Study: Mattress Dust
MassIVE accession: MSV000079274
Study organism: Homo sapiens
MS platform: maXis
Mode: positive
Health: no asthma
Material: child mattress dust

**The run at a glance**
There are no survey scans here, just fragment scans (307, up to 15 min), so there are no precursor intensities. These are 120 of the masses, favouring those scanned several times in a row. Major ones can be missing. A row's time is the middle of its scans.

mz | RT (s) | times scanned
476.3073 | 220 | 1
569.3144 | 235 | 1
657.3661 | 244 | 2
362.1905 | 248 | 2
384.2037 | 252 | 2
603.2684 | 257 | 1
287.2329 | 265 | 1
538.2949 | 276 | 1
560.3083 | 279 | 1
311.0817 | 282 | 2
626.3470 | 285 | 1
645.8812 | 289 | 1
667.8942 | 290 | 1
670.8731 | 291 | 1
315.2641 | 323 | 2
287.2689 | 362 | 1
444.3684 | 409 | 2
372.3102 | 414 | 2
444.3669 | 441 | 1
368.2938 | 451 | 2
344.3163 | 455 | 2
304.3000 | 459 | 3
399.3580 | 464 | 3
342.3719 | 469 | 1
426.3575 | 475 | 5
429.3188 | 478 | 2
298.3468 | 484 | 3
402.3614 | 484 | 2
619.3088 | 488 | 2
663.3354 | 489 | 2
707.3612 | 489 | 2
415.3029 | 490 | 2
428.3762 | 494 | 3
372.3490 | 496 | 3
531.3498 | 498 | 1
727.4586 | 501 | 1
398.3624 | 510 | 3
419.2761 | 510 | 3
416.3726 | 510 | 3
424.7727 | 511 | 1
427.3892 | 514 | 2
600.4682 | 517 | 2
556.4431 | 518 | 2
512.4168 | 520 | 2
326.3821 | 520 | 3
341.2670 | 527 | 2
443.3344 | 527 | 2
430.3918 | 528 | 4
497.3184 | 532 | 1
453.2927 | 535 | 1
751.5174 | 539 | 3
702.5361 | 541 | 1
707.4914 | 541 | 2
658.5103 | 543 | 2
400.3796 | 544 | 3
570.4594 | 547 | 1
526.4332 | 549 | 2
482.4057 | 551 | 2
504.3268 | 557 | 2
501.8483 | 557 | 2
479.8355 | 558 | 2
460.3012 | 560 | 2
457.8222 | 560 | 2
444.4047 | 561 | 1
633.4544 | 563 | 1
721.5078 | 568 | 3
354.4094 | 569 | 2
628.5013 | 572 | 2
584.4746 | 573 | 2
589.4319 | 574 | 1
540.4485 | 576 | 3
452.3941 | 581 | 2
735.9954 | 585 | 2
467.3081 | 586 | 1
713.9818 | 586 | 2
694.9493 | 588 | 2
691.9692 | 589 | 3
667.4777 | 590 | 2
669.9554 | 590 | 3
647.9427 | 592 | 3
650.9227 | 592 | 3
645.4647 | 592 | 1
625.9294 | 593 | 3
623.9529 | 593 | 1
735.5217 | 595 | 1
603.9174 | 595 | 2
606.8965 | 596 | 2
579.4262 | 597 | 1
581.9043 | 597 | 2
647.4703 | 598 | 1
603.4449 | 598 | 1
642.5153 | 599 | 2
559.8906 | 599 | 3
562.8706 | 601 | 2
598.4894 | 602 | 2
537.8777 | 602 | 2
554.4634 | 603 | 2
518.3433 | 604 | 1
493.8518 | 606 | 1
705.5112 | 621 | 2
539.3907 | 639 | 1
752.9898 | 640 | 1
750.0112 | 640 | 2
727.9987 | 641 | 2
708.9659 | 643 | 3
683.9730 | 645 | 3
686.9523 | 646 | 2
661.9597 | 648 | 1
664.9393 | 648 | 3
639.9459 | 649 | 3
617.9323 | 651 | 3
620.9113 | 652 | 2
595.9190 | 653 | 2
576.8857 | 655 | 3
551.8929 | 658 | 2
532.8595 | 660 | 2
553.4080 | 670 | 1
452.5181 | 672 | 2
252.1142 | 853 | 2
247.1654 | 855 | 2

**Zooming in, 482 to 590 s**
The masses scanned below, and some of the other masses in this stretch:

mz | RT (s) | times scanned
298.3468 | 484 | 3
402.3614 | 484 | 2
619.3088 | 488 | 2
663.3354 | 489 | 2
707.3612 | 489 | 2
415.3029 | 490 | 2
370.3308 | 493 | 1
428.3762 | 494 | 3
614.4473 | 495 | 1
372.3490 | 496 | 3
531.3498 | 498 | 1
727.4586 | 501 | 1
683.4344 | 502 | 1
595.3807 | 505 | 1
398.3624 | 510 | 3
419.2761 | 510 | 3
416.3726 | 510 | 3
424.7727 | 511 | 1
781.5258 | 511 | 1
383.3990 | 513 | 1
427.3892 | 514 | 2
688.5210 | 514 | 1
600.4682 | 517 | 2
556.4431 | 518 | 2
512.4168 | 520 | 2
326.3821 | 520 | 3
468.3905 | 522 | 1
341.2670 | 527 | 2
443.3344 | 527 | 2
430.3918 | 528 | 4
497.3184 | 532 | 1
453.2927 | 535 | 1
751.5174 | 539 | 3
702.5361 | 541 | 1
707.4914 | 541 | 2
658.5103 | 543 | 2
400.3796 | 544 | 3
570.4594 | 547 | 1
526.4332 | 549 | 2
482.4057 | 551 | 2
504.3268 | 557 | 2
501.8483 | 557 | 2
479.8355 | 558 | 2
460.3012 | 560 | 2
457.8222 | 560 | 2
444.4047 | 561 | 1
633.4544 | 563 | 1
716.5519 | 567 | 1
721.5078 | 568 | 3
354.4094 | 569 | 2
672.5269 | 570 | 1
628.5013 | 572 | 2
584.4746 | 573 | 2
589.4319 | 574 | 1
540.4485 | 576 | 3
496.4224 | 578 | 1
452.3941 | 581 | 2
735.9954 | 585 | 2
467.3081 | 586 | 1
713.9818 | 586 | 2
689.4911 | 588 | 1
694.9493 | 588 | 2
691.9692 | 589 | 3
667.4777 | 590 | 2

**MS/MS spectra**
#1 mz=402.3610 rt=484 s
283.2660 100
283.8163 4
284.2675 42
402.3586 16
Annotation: Ion formula probably C23H48NO4+.
Fragment ions: m/z 283.2660 C18H35O2+; m/z 402.3586 C23H48NO4+ (precursor)
Chance of each structure for C23H48NO4 [M]+: 2-hexadecanoyloxyethyl-bis(2-hydroxyethyl)-methylazanium, CCCCCCCCCCCCCCCC(=O)OCC[N+](C)(CCO)CCO (0.47); none of these (0.53)

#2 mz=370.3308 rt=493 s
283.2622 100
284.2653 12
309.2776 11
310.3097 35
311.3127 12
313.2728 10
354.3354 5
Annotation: C22H44NO3+; most likely C22H43NO3 as [M+H]+. No structure assigned.
Fragment ions: m/z 283.2622 C18H35O2+ (loss of C4H9NO); m/z 309.2776 C20H37O2+ (loss of C2H7NO); m/z 310.3097 C20H40NO+ (loss of C2H4O2); m/z 313.2728 C19H37O3+ (loss of C3H7N)
Chance of each structure for C22H43NO3 [M+H]+: 2-(octadecanoylamino)ethyl acetate, CCCCCCCCCCCCCCCCCC(=O)NCCOC(C)=O (0.07); none of these (0.93)

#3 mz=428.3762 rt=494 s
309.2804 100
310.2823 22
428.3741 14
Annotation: Tentatively CCCCCCCCC=CCCCCCCCC(=O)OCC[N+](C)(CCO)CCO or a related isomer (C25H50NO4, [M]+).
Fragment ions: m/z 309.2804 C20H37O2+; m/z 428.3741 C25H50NO4+ (precursor)

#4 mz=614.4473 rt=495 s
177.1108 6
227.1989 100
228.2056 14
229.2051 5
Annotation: [M+NH4]+ of C30H60O11; probably CCCCCCCCCCCC(=O)OCCOCCOCCOCCOCCOCCOCCOCCOCCO or a near isomer.
Fragment ions: m/z 227.1989 C14H27O2+

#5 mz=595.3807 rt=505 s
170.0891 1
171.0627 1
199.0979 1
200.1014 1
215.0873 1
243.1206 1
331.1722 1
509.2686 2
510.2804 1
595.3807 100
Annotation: Ion formula probably C33H55O9+. This scan alone may not settle the call.
Fragment ions: m/z 199.0979 C10H15O4+; m/z 215.0873 C17H11+; m/z 243.1206 C12H19O5+; m/z 331.1722 C16H27O7+; m/z 509.2686 C27H41O9+ (loss of C6H14); m/z 595.3807 C33H55O9+ (precursor)

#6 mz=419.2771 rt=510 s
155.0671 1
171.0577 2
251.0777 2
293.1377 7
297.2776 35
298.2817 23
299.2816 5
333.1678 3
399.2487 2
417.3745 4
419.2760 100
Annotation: Ion formula probably C23H40NaO5+. Another ion of the same compound would help confirm this.
Fragment ions: m/z 155.0671 C6H12NaO3+; m/z 293.1377 C14H22NaO5+; m/z 297.2776 C19H37O2+; m/z 333.1678 C17H26NaO5+ (loss of C6H14); m/z 419.2760 C23H40NaO5+ (precursor)

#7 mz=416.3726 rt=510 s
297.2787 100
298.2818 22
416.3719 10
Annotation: Ion formula probably C24H50NO4+.
Fragment ions: m/z 297.2787 C19H37O2+; m/z 416.3719 C24H50NO4+ (precursor)
Chance of each structure for C24H50NO4 [M]+: CCCCCCCCCCCCCCCCC(=O)OCC[N+](C)(CCO)CCO (in silico) (0.11); none of these (0.89)

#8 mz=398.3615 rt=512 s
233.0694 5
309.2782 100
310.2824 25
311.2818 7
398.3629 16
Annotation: Tentatively CCCCCCCCC=CCCCCCCCC(=O)OCC[N+](C)(C)CCO or a related isomer (C24H48NO3, [M]+). Class: Fatty Acyls.
Fragment ions: m/z 309.2782 C20H37O2+ (loss of C4H11NO); m/z 398.3629 C24H48NO3+ (precursor)

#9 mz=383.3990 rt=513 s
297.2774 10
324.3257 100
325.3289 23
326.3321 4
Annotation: Tentatively trimethyl-[3-(octadecanoylamino)propyl]azanium, CCCCCCCCCCCCCCCCCC(=O)NCCC[N+](C)(C)C or a related isomer (C24H51N2O, [M]+).
Fragment ions: m/z 324.3257 C21H42NO+ (loss of C3H9N)
Chance of each structure for C24H51N2O [M]+: trimethyl-[3-(octadecanoylamino)propyl]azanium, CCCCCCCCCCCCCCCCCC(=O)NCCC[N+](C)(C)C (0.42); trimethyl-[2-[methyl(octadecanoyl)amino]ethyl]azanium, CCCCCCCCCCCCCCCCCC(=O)N(C)CC[N+](C)(C)C (0.04); none of these (0.54)

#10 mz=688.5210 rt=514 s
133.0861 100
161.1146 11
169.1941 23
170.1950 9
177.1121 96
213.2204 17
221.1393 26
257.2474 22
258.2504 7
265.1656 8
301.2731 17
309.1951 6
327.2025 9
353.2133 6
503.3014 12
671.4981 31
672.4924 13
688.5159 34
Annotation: Tentatively CCCCCCCCCCCCOCCOCCOCCOCCOCCOCCOCCOCCOCCOCCOCCO or a related isomer (C34H70O12, [M+NH4]+). Class: Organooxygen compounds.
Fragment ions: m/z 169.1941 C12H25+; m/z 213.2204 C14H29O+; m/z 257.2474 C16H33O2+; m/z 265.1656 C12H25O6+; m/z 301.2731 C18H37O3+; m/z 327.2025 C14H31O8+; m/z 503.3014 C22H47O12+; m/z 671.4981 C34H71O12+ (loss of NH3); m/z 672.4924 C33H70NO12+ (loss of CH4); m/z 688.5159 C34H74NO12+ (precursor)

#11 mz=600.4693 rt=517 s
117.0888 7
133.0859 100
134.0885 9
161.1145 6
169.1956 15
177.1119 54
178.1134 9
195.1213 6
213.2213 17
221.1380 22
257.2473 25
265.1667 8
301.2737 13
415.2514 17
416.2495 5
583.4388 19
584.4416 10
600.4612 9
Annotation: Tentatively Polidocanol, CCCCCCCCCCCCOCCOCCOCCOCCOCCOCCOCCOCCOCCO or a related isomer (C30H62O10, [M+NH4]+). Class: Organooxygen compounds.
Fragment ions: m/z 169.1956 C12H25+; m/z 195.1213 C8H19O5+; m/z 213.2213 C14H29O+; m/z 257.2473 C16H33O2+; m/z 301.2737 C18H37O3+; m/z 415.2514 C18H39O10+; m/z 416.2495 C17H38NO10+; m/z 583.4388 C30H63O10+ (loss of NH3); m/z 584.4416 C29H62NO10+ (loss of CH4); m/z 600.4612 C30H66NO10+ (precursor)

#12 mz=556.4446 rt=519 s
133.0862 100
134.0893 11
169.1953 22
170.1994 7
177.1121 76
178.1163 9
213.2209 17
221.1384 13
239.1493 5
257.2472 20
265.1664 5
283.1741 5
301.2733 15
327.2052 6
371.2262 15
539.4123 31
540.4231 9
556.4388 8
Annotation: Tentatively Octaethylene glycol monododecyl ether, CCCCCCCCCCCCOCCOCCOCCOCCOCCOCCOCCOCCO or a related isomer (C28H58O9, [M+NH4]+).
Fragment ions: m/z 169.1953 C12H25+; m/z 213.2209 C14H29O+; m/z 239.1493 C10H23O6+; m/z 257.2472 C16H33O2+; m/z 265.1664 C12H25O6+; m/z 283.1741 C12H27O7+; m/z 301.2733 C18H37O3+; m/z 371.2262 C16H35O9+; m/z 539.4123 C28H59O9+ (loss of NH3); m/z 556.4388 C28H62NO9+ (precursor)

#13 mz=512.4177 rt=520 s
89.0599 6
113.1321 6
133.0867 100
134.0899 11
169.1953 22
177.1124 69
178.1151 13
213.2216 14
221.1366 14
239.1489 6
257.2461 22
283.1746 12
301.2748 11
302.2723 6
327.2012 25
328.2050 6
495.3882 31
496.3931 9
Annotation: Tentatively Dodecylheptaglycol, CCCCCCCCCCCCOCCOCCOCCOCCOCCOCCOCCO or a related isomer (C26H54O8, [M+NH4]+).
Fragment ions: m/z 89.0599 C4H9O2+; m/z 113.1321 C8H17+; m/z 169.1953 C12H25+; m/z 213.2216 C14H29O+; m/z 239.1489 C10H23O6+; m/z 257.2461 C16H33O2+; m/z 283.1746 C12H27O7+; m/z 327.2012 C14H31O8+; m/z 495.3882 C26H55O8+ (loss of NH3)

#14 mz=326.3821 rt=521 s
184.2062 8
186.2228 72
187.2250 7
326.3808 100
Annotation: Tentatively Didecyl-dimethylammonium, CCCCCCCCCC[N+](C)(C)CCCCCCCCCC or a related isomer (C22H48N, [M]+). This scan alone may not settle the call.
Fragment ions: m/z 184.2062 C12H26N+; m/z 186.2228 C12H28N+; m/z 326.3808 C22H48N+ (precursor)

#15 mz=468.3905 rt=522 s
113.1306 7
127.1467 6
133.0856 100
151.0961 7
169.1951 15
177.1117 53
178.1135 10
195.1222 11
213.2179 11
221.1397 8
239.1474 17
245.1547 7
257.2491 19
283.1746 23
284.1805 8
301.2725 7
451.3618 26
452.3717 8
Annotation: Tentatively Hexaethylene glycol monododecyl ether, CCCCCCCCCCCCOCCOCCOCCOCCOCCOCCO or a related isomer (C24H50O7, [M+NH4]+). Class: Organooxygen compounds.
Fragment ions: m/z 113.1306 C8H17+; m/z 127.1467 C9H19+; m/z 151.0961 C6H15O4+; m/z 169.1951 C12H25+; m/z 195.1222 C8H19O5+; m/z 239.1474 C10H23O6+; m/z 257.2491 C16H33O2+; m/z 283.1746 C12H27O7+; m/z 451.3618 C24H51O7+ (loss of NH3)

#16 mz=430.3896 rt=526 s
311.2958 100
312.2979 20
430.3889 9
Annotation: Tentatively bis(2-hydroxyethyl)-methyl-(2-octadecanoyloxyethyl)azanium, CCCCCCCCCCCCCCCCCC(=O)OCC[N+](C)(CCO)CCO or a related isomer (C25H52NO4, [M]+).
Fragment ions: m/z 311.2958 C20H39O2+; m/z 430.3889 C25H52NO4+ (precursor)

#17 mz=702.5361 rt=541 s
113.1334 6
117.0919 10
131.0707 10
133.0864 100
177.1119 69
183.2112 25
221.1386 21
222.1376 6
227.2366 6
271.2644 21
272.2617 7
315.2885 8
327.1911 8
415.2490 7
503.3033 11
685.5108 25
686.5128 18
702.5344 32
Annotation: Tentatively CCCCCCCCCCCCCOCCOCCOCCOCCOCCOCCOCCOCCOCCOCCOCCO or a related isomer (C35H72O12, [M+NH4]+). Class: Organooxygen compounds.
Fragment ions: m/z 113.1334 C8H17+; m/z 117.0919 C6H13O2+; m/z 131.0707 C6H11O3+; m/z 183.2112 C13H27+; m/z 227.2366 C15H31O+; m/z 271.2644 C17H35O2+; m/z 315.2885 C19H39O3+; m/z 415.2490 C18H39O10+; m/z 503.3033 C22H47O12+; m/z 685.5108 C35H73O12+ (loss of NH3); m/z 702.5344 C35H76NO12+ (precursor)
Chance of each structure for C35H72O12 [M+NH4]+: CCCCCCCCCCCCCOCCOCCOCCOCCOCCOCCOCCOCCOCCOCCOCCO (0.41); CC(C)CCCCCCCCCCOCCOCCOCCOCCOCCOCCOCCOCCOCCOCCOCCO (0.07); none of these (0.52)

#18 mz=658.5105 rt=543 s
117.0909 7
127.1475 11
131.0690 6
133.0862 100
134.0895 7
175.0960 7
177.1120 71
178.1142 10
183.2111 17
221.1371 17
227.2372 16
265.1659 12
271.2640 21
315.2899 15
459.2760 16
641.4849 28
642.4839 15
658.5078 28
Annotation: Tentatively C13-Alcohol-10-ethoxylate, CCCCCCCCCCCCCOCCOCCOCCOCCOCCOCCOCCOCCOCCOCCO or a related isomer (C33H68O11, [M+NH4]+). Class: Organooxygen compounds.
Fragment ions: m/z 117.0909 C6H13O2+; m/z 127.1475 C9H19+; m/z 131.0690 C6H11O3+; m/z 175.0960 C8H15O4+; m/z 183.2111 C13H27+; m/z 227.2372 C15H31O+; m/z 265.1659 C12H25O6+; m/z 271.2640 C17H35O2+; m/z 315.2899 C19H39O3+; m/z 459.2760 C20H43O11+; m/z 641.4849 C33H69O11+ (loss of NH3); m/z 642.4839 C32H68NO11+ (loss of CH4); m/z 658.5078 C33H72NO11+ (precursor)
Chance of each structure for C33H68O11 [M+NH4]+: C13-Alcohol-10-ethoxylate, CCCCCCCCCCCCCOCCOCCOCCOCCOCCOCCOCCOCCOCCOCCO (0.41); CC(C)CCCCCCCCCCOCCOCCOCCOCCOCCOCCOCCOCCOCCOCCO (0.04); none of these (0.55)

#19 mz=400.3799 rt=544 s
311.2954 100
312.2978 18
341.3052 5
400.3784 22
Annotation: Tentatively 2-hydroxyethyl-dimethyl-(2-octadecanoyloxyethyl)azanium, CCCCCCCCCCCCCCCCCC(=O)OCC[N+](C)(C)CCO or a related isomer (C24H50NO3, [M]+).
Fragment ions: m/z 311.2954 C20H39O2+ (loss of C4H11NO); m/z 341.3052 C21H41O3+ (loss of C3H9N); m/z 400.3784 C24H50NO3+ (precursor)

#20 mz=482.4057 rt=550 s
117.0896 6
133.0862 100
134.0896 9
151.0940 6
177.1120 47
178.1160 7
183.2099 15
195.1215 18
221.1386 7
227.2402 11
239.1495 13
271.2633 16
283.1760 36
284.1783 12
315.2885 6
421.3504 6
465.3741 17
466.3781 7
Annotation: C25H56NO7+; most likely C25H52O7 as [M+NH4]+. No structure assigned.
Fragment ions: m/z 117.0896 C6H13O2+; m/z 183.2099 C13H27+; m/z 195.1215 C8H19O5+; m/z 239.1495 C10H23O6+; m/z 283.1760 C12H27O7+; m/z 421.3504 C23H49O6+ (loss of C2H7NO); m/z 465.3741 C25H53O7+ (loss of NH3)
Chance of each structure for C25H52O7 [M+NH4]+: CCCCCCCCCCCCCOCCOCCOCCOCCOCCOCCO (0.24); CCCCCCCCCCCC(C)OCCOCCOCCOCCOCCOCCO (in silico) (0.08); none of these (0.68)

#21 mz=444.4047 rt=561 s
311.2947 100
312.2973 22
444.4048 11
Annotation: Ion formula probably C26H54NO4+.
Fragment ions: m/z 311.2947 C20H39O2+; m/z 444.4048 C26H54NO4+ (precursor)
Chance of each structure for C26H54NO4 [M]+: CCCCCCCCCCCCCCCCCC(=O)OCC[N+](C)(C)CCOCCO (in silico) (0.11); none of these (0.89)

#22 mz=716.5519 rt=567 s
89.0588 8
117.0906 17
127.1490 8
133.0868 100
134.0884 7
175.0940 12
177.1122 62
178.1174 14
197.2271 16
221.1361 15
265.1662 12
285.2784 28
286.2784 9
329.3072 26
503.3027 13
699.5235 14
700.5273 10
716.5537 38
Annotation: Ion formula probably C36H78NO12+. Class: Organooxygen compounds.
Fragment ions: m/z 89.0588 C4H9O2+; m/z 117.0906 C6H13O2+; m/z 127.1490 C9H19+; m/z 197.2271 C14H29+; m/z 265.1662 C12H25O6+; m/z 285.2784 C18H37O2+; m/z 503.3027 C22H47O12+; m/z 699.5235 C36H75O12+ (loss of NH3); m/z 700.5273 C35H74NO12+ (loss of CH4); m/z 716.5537 C36H78NO12+ (precursor)

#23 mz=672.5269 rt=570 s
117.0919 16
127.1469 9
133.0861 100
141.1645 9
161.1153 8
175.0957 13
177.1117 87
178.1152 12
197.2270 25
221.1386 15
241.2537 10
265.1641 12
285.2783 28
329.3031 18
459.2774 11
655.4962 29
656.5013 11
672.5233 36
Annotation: Tentatively CCCCCCCCCCCCCCOCCOCCOCCOCCOCCOCCOCCOCCOCCOCCO or a related isomer (C34H70O11, [M+NH4]+).
Fragment ions: m/z 117.0919 C6H13O2+; m/z 127.1469 C9H19+; m/z 141.1645 C10H21+; m/z 161.1153 C8H17O3+; m/z 175.0957 C8H15O4+; m/z 197.2270 C14H29+; m/z 241.2537 C16H33O+; m/z 265.1641 C12H25O6+; m/z 285.2783 C18H37O2+; m/z 329.3031 C20H41O3+; m/z 459.2774 C20H43O11+; m/z 655.4962 C34H71O11+ (loss of NH3); m/z 672.5233 C34H74NO11+ (precursor)

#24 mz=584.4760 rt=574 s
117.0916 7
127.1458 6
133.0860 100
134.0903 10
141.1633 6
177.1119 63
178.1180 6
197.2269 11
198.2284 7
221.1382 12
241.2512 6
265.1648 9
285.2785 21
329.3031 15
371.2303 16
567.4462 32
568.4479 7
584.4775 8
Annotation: Tentatively CCCCCCCCCCCCCCOCCOCCOCCOCCOCCOCCOCCOCCO or a related isomer (C30H62O9, [M+NH4]+). Class: Organooxygen compounds.
Fragment ions: m/z 117.0916 C6H13O2+; m/z 141.1633 C10H21+; m/z 197.2269 C14H29+; m/z 241.2512 C16H33O+; m/z 265.1648 C12H25O6+; m/z 285.2785 C18H37O2+; m/z 371.2303 C16H35O9+; m/z 567.4462 C30H63O9+ (loss of NH3); m/z 584.4775 C30H66NO9+ (precursor)

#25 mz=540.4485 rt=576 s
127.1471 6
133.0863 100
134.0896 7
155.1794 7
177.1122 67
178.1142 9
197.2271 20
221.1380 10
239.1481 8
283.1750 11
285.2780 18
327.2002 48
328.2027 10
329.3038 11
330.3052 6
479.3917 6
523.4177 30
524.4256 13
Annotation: C28H62NO8+; most likely C28H58O8 as [M+NH4]+. No structure assigned. This scan alone may not settle the call.
Fragment ions: m/z 127.1471 C9H19+; m/z 155.1794 C11H23+; m/z 197.2271 C14H29+; m/z 239.1481 C10H23O6+; m/z 283.1750 C12H27O7+; m/z 285.2780 C18H37O2+; m/z 327.2002 C14H31O8+; m/z 479.3917 C26H55O7+ (loss of C2H7NO); m/z 523.4177 C28H59O8+ (loss of NH3)
Chance of each structure for C28H58O8 [M+NH4]+: CCCCCCCCCCCCCCOCCOCCOCCOCCOCCOCCOCCO (0.36); none of these (0.64)

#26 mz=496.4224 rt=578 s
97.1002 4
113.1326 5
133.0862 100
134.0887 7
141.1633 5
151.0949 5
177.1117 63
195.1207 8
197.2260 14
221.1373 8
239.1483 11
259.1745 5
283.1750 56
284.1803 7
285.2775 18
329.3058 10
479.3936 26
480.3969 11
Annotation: C26H58NO7+; most likely C26H54O7 as [M+NH4]+. No structure assigned. This scan alone may not settle the call.
Fragment ions: m/z 97.1002 C7H13+; m/z 113.1326 C8H17+; m/z 141.1633 C10H21+; m/z 151.0949 C6H15O4+; m/z 195.1207 C8H19O5+; m/z 197.2260 C14H29+; m/z 239.1483 C10H23O6+; m/z 283.1750 C12H27O7+; m/z 479.3936 C26H55O7+ (loss of NH3)
Chance of each structure for C26H54O7 [M+NH4]+: 3,6,9,12,15,18-Hexaoxadotriacontan-1-ol, CCCCCCCCCCCCCCOCCOCCOCCOCCOCCOCCO (0.42); none of these (0.58)

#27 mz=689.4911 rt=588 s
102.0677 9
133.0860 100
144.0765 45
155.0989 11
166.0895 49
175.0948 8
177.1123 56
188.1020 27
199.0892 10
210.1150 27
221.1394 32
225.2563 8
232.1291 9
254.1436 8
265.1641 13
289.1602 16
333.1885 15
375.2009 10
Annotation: No confident formula. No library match.

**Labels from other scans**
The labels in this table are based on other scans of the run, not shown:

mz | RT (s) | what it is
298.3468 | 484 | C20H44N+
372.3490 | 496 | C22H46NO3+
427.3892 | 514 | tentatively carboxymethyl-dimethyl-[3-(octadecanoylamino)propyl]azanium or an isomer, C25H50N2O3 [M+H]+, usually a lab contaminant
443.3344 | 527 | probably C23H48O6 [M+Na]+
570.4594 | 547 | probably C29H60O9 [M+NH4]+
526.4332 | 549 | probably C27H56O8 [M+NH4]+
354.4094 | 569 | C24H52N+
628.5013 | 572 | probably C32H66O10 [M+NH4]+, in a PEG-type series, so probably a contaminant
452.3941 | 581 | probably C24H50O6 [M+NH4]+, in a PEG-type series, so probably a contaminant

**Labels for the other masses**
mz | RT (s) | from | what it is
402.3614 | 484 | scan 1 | tentatively C23H48NO4+
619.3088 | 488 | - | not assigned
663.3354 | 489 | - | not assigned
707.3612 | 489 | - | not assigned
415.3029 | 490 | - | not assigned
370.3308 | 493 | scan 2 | probably C22H43NO3 [M+H]+
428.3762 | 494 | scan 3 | tentatively CCCCCCCCC=CCCCCCCCC(=O)OCC[N+](C)(CCO)CCO or an isomer, C25H50NO4 [M]+, usually a lab contaminant
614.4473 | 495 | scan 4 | likely CCCCCCCCCCCC(=O)OCCOCCOCCOCCOCCOCCOCCOCCOCCO or an isomer, C30H60O11 [M+NH4]+, usually a lab contaminant
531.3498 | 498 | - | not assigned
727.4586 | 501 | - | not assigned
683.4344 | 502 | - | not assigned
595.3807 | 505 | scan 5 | tentatively C33H55O9+
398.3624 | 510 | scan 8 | tentatively CCCCCCCCC=CCCCCCCCC(=O)OCC[N+](C)(C)CCO or an isomer, C24H48NO3 [M]+, usually a lab contaminant
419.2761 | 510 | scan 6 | tentatively C23H40NaO5+
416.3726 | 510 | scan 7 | tentatively C24H50NO4+
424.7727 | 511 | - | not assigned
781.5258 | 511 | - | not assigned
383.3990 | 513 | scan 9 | tentatively trimethyl-[3-(octadecanoylamino)propyl]azanium or an isomer, C24H51N2O [M]+
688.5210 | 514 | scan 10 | tentatively CCCCCCCCCCCCOCCOCCOCCOCCOCCOCCOCCOCCOCCOCCOCCO or an isomer, C34H70O12 [M+NH4]+, usually a lab contaminant
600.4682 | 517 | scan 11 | tentatively Polidocanol or an isomer, C30H62O10 [M+NH4]+, usually a lab contaminant
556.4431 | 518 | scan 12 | tentatively Octaethylene glycol monododecyl ether or an isomer, C28H58O9 [M+NH4]+, usually a lab contaminant
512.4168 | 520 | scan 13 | tentatively Dodecylheptaglycol or an isomer, C26H54O8 [M+NH4]+, usually a lab contaminant
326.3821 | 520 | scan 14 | tentatively Didecyl-dimethylammonium or an isomer, C22H48N [M]+, usually a lab contaminant
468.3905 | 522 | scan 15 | tentatively Hexaethylene glycol monododecyl ether or an isomer, C24H50O7 [M+NH4]+, usually a lab contaminant
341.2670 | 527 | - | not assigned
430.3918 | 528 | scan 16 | tentatively bis(2-hydroxyethyl)-methyl-(2-octadecanoyloxyethyl)azanium or an isomer, C25H52NO4 [M]+, usually a lab contaminant
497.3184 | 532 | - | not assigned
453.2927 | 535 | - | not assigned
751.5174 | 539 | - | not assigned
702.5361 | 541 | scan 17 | tentatively CCCCCCCCCCCCCOCCOCCOCCOCCOCCOCCOCCOCCOCCOCCOCCO or an isomer, C35H72O12 [M+NH4]+, usually a lab contaminant
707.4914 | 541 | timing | probably [M+Na]+ of the molecule that gives 702.5361 (C35H72O12), usually a lab contaminant
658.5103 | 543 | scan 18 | tentatively C13-Alcohol-10-ethoxylate or an isomer, C33H68O11 [M+NH4]+, usually a lab contaminant
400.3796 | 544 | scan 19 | tentatively 2-hydroxyethyl-dimethyl-(2-octadecanoyloxyethyl)azanium or an isomer, C24H50NO3 [M]+, usually a lab contaminant
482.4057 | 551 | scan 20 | probably C25H52O7 [M+NH4]+
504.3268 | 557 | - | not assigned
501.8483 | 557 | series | probably an ethoxylated polymer, one of a series 44.026 Da apart in neutral mass
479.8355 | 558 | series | probably an ethoxylated polymer, one of a series 44.026 Da apart in neutral mass
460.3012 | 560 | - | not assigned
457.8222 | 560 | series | probably an ethoxylated polymer, one of a series 44.026 Da apart in neutral mass
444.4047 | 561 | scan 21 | tentatively C26H54NO4+
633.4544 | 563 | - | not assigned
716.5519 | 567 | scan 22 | tentatively C36H78NO12+, in a PEG-type series, so probably a contaminant
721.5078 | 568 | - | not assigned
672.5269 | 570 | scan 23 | tentatively CCCCCCCCCCCCCCOCCOCCOCCOCCOCCOCCOCCOCCOCCOCCO or an isomer, C34H70O11 [M+NH4]+, usually a lab contaminant
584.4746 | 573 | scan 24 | tentatively CCCCCCCCCCCCCCOCCOCCOCCOCCOCCOCCOCCOCCO or an isomer, C30H62O9 [M+NH4]+, usually a lab contaminant
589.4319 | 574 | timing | probably [M+Na]+ of the molecule that gives 584.4746 (tentatively CCCCCCCCCCCCCCOCCOCCOCCOCCOCCOCCOCCOCCO or an isomer), usually a lab contaminant
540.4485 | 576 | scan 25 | probably C28H58O8 [M+NH4]+, in a PEG-type series, so probably a contaminant
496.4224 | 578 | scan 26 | probably C26H54O7 [M+NH4]+, in a PEG-type series, so probably a contaminant
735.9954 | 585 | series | probably an ethoxylated polymer, one of a series 44.026 Da apart in neutral mass
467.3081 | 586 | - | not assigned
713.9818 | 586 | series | probably an ethoxylated polymer, one of a series 44.026 Da apart in neutral mass
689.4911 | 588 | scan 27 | not assigned
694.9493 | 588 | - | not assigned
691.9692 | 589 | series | probably an ethoxylated polymer, one of a series 44.026 Da apart in neutral mass
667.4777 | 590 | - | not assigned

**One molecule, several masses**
- At 541 s, 2 masses probably come from one molecule, tentatively CCCCCCCCCCCCCOCCOCCOCCOCCOCCOCCOCCOCCOCCOCCOCCO or an isomer (C35H72O12), usually a lab contaminant: 702.5361 [M+NH4]+ and 707.4914 [M+Na]+.
- At 573 s, 2 masses probably come from one molecule, tentatively CCCCCCCCCCCCCCOCCOCCOCCOCCOCCOCCOCCOCCO or an isomer (C30H62O9), usually a lab contaminant: 584.4746 [M+NH4]+ and 589.4319 [M+Na]+.